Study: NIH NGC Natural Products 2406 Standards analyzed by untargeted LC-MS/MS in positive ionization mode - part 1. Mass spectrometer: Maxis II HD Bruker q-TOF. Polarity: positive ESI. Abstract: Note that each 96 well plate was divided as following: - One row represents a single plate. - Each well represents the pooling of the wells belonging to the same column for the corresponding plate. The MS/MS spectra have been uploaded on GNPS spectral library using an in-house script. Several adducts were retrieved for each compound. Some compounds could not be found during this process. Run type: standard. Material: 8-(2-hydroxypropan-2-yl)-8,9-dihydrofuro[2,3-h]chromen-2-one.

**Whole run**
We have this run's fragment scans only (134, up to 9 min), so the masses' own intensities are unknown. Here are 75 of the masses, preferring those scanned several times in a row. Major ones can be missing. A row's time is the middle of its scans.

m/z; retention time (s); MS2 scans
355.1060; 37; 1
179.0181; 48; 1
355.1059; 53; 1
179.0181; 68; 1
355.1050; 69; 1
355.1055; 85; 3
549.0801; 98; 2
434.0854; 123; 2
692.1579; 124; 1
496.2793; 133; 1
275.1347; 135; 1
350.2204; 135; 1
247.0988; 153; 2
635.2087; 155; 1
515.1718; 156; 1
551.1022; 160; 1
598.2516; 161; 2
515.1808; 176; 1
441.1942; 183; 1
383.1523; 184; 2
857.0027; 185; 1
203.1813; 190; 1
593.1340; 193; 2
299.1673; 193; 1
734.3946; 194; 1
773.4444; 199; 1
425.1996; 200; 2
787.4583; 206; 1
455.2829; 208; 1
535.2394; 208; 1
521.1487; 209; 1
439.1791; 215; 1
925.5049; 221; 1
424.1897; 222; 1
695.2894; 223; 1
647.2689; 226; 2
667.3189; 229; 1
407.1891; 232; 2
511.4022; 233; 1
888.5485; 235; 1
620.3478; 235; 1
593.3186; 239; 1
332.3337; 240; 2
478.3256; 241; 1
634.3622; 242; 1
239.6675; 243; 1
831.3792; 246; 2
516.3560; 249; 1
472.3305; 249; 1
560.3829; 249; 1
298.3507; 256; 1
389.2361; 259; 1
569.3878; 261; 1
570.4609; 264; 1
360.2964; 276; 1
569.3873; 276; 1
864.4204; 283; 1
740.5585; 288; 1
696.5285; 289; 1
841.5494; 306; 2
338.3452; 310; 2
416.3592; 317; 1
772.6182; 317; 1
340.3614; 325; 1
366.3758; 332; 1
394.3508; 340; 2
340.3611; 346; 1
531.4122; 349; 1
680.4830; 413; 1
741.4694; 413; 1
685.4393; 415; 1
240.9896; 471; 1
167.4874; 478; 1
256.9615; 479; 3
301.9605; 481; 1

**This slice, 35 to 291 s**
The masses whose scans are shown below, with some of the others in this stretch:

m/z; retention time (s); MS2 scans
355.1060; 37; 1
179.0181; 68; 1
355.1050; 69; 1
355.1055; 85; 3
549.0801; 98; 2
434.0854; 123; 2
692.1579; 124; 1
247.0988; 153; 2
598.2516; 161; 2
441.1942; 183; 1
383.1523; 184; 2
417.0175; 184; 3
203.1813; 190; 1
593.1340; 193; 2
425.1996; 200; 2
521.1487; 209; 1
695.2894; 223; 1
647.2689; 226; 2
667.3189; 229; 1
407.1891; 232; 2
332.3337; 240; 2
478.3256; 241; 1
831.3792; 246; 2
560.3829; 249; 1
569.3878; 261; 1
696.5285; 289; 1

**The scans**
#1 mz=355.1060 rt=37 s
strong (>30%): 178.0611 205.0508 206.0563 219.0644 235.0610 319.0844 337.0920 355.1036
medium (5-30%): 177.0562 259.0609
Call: [M+H]+ of C16H18O9; probably Isobiflorin, Cc1cc(=O)c2c(O)cc(O)c(C3OC(CO)C(O)C(O)C3O)c2o1 or a near isomer. (p = 0.75).
Structure candidates for C16H18O9 [M+H]+, most likely first: 45% Isobiflorin, Cc1cc(=O)c2c(O)cc(O)c(C3OC(CO)C(O)C(O)C3O)c2o1 | 21% Biflorin, Cc1cc(=O)c2c(O)c(C3OC(CO)C(O)C(O)C3O)c(O)cc2o1 | 34% none of these
Peak formulas, by exact mass: 177.0562 C10H9O3+ | 205.0508 C11H9O4+ | 219.0644 C12H11O4+ | 235.0610 C12H11O5+ | 259.0609 C14H11O5+ | 319.0844 C16H15O7+ | 337.0920 C16H17O8+ | 355.1036 C16H19O9+ (precursor)

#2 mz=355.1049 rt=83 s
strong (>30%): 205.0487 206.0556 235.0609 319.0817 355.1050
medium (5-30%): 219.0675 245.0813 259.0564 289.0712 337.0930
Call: [M+H]+ of C16H18O9; a weak lead is Biflorin, Cc1cc(=O)c2c(O)c(C3OC(CO)C(O)C(O)C3O)c(O)cc2o1 or something close to it. (p = 0.52).
Structure candidates for C16H18O9 [M+H]+, most likely first: 20% Biflorin, Cc1cc(=O)c2c(O)c(C3OC(CO)C(O)C(O)C3O)c(O)cc2o1 | 20% Isobiflorin, Cc1cc(=O)c2c(O)cc(O)c(C3OC(CO)C(O)C(O)C3O)c2o1 | 60% none of these
Peak formulas, by exact mass: 205.0487 C11H9O4+ | 219.0675 C12H11O4+ | 235.0609 C12H11O5+ | 245.0813 C14H13O4+ | 289.0712 C15H13O6+ | 319.0817 C16H15O7+ | 337.0930 C16H17O8+ | 355.1050 C16H19O9+ (precursor)

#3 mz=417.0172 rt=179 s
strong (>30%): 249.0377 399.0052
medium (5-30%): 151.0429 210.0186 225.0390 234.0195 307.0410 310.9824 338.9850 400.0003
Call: Best ion formula, uncertain: C17H15Cl2O8+. (p = 0.52).
Peak formulas, by exact mass: 225.0390 C10H9O6+ | 338.9850 C15H9Cl2O5+ | 399.0052 C17H13Cl2O7+

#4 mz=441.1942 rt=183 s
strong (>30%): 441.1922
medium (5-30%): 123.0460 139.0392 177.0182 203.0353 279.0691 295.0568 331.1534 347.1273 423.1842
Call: Best ion formula, uncertain: C25H29O7+. (p = 0.60).
Peak formulas, by exact mass: 123.0460 C7H7O2+ | 139.0392 C7H7O3+ | 177.0182 C9H5O4+ | 203.0353 C11H7O4+ | 295.0568 C17H11O5+ | 331.1534 C19H23O5+ | 347.1273 C22H19O4+ | 423.1842 C25H27O6+ | 441.1922 C25H29O7+ (precursor)

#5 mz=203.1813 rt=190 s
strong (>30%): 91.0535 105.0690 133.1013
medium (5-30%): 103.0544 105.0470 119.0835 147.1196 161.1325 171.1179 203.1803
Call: Best ion formula, uncertain: C15H23+. (p = 0.82).
Peak formulas, by exact mass: 91.0535 C7H7+ | 103.0544 C8H7+ | 105.0690 C8H9+ | 133.1013 C10H13+ | 161.1325 C12H17+ | 203.1803 C15H23+ (precursor)

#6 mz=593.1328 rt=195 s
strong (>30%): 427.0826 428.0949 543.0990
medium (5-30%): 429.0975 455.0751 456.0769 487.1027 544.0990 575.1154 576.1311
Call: Best ion formula, uncertain: C32H24NaO10+. What was isolated is the M+2 isotope of that ion. (p = 0.66)

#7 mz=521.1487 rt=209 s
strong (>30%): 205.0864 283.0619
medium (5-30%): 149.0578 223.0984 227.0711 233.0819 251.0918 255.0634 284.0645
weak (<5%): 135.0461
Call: Best ion formula, uncertain: C28H25O10+. (p = 0.67).
Peak formulas, by exact mass: 149.0578 C9H9O2+ | 205.0864 C12H13O3+ | 223.0984 C12H15O4+ | 227.0711 C14H11O3+ | 233.0819 C13H13O4+ | 251.0918 C13H15O5+ | 255.0634 C15H11O4+ | 283.0619 C16H11O5+

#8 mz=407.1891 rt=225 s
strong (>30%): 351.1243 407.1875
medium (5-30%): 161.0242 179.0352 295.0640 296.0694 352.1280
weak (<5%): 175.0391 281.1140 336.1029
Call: Best ion formula, uncertain: C25H27O5+. (p = 0.54).
Peak formulas, by exact mass: 161.0242 C9H5O3+ | 175.0391 C10H7O3+ | 179.0352 C9H7O4+ | 281.1140 C18H17O3+ | 351.1243 C21H19O5+ | 407.1875 C25H27O5+ (precursor)

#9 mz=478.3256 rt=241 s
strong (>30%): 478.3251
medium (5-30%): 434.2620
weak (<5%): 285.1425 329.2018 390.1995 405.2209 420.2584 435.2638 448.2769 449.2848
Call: Tentatively CCN=C1C=CC(=C(c2ccc(N(CC)CC)cc2)c2ccc(N(CC)CC)cc2)c2ccccc21 (C33H39N3, [M+H]+). (p = 0.53). Likely class: Benzene and substituted derivatives.
Structure candidates, most likely first: 53% CCN=C1C=CC(=C(c2ccc(N(CC)CC)cc2)c2ccc(N(CC)CC)cc2)c2ccccc21 as [M+H]+ | 8% cascade blue, CCNc1cc(C(=C2C=CC(=[N+](CC)CC)C=C2)c2ccc(N(CC)CC)cc2)cc2ccccc12 as [M]+ | 6% CCN=C1C=C(c2ccc(N(CC)CC)cc2)C(=Cc2ccc(N(CC)CC)cc2)c2ccccc21 as [M+H]+ | 33% none of these
Peak formulas, by exact mass: 329.2018 C23H25N2+ | 434.2620 C30H32N3+ | 448.2769 C31H34N3+ | 478.3251 C33H40N3+ (precursor)

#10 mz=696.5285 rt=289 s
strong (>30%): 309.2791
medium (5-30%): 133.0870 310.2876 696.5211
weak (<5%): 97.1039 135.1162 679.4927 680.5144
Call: [M+NH4]+ of C36H70O11; a weak lead is CCCCCCCCC=CCCCCCCCC(=O)OCCOCCOCCOCCOCCOCCOCCOCCOCCO or something close to it. (p = 0.62). Likely class: Fatty Acyls.
Peak formulas, by exact mass: 133.0870 C6H13O3+ | 309.2791 C20H37O2+ | 696.5211 C36H74NO11+ (precursor)

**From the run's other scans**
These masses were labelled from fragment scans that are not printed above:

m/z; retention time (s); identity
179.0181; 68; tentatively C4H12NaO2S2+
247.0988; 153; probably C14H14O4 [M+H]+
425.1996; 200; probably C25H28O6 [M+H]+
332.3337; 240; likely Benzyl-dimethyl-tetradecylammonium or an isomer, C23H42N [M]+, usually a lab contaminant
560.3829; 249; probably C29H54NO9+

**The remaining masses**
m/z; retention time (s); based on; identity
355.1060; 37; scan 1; likely Isobiflorin or an isomer, C16H18O9 [M+H]+
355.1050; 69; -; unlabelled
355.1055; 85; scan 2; tentatively Biflorin or an isomer, C16H18O9 [M+H]+
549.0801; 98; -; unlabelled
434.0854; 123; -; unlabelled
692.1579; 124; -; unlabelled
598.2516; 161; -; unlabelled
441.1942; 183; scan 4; tentatively C25H29O7+
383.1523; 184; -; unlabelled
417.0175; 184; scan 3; tentatively C17H15Cl2O8+
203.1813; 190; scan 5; tentatively C15H23+
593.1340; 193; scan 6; perhaps an isotope peak of C32H24NaO10+
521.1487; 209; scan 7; tentatively C28H25O10+
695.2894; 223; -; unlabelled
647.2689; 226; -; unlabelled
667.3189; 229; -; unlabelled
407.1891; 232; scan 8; tentatively C25H27O5+
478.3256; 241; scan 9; tentatively CCN=C1C=CC(=C(c2ccc(N(CC)CC)cc2)c2ccc(N(CC)CC)cc2)c2ccccc21, C33H39N3 [M+H]+, usually a lab contaminant
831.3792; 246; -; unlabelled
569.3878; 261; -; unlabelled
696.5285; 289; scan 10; tentatively CCCCCCCCC=CCCCCCCCC(=O)OCCOCCOCCOCCOCCOCCOCCOCCOCCO or an isomer, C36H70O11 [M+NH4]+, usually a lab contaminant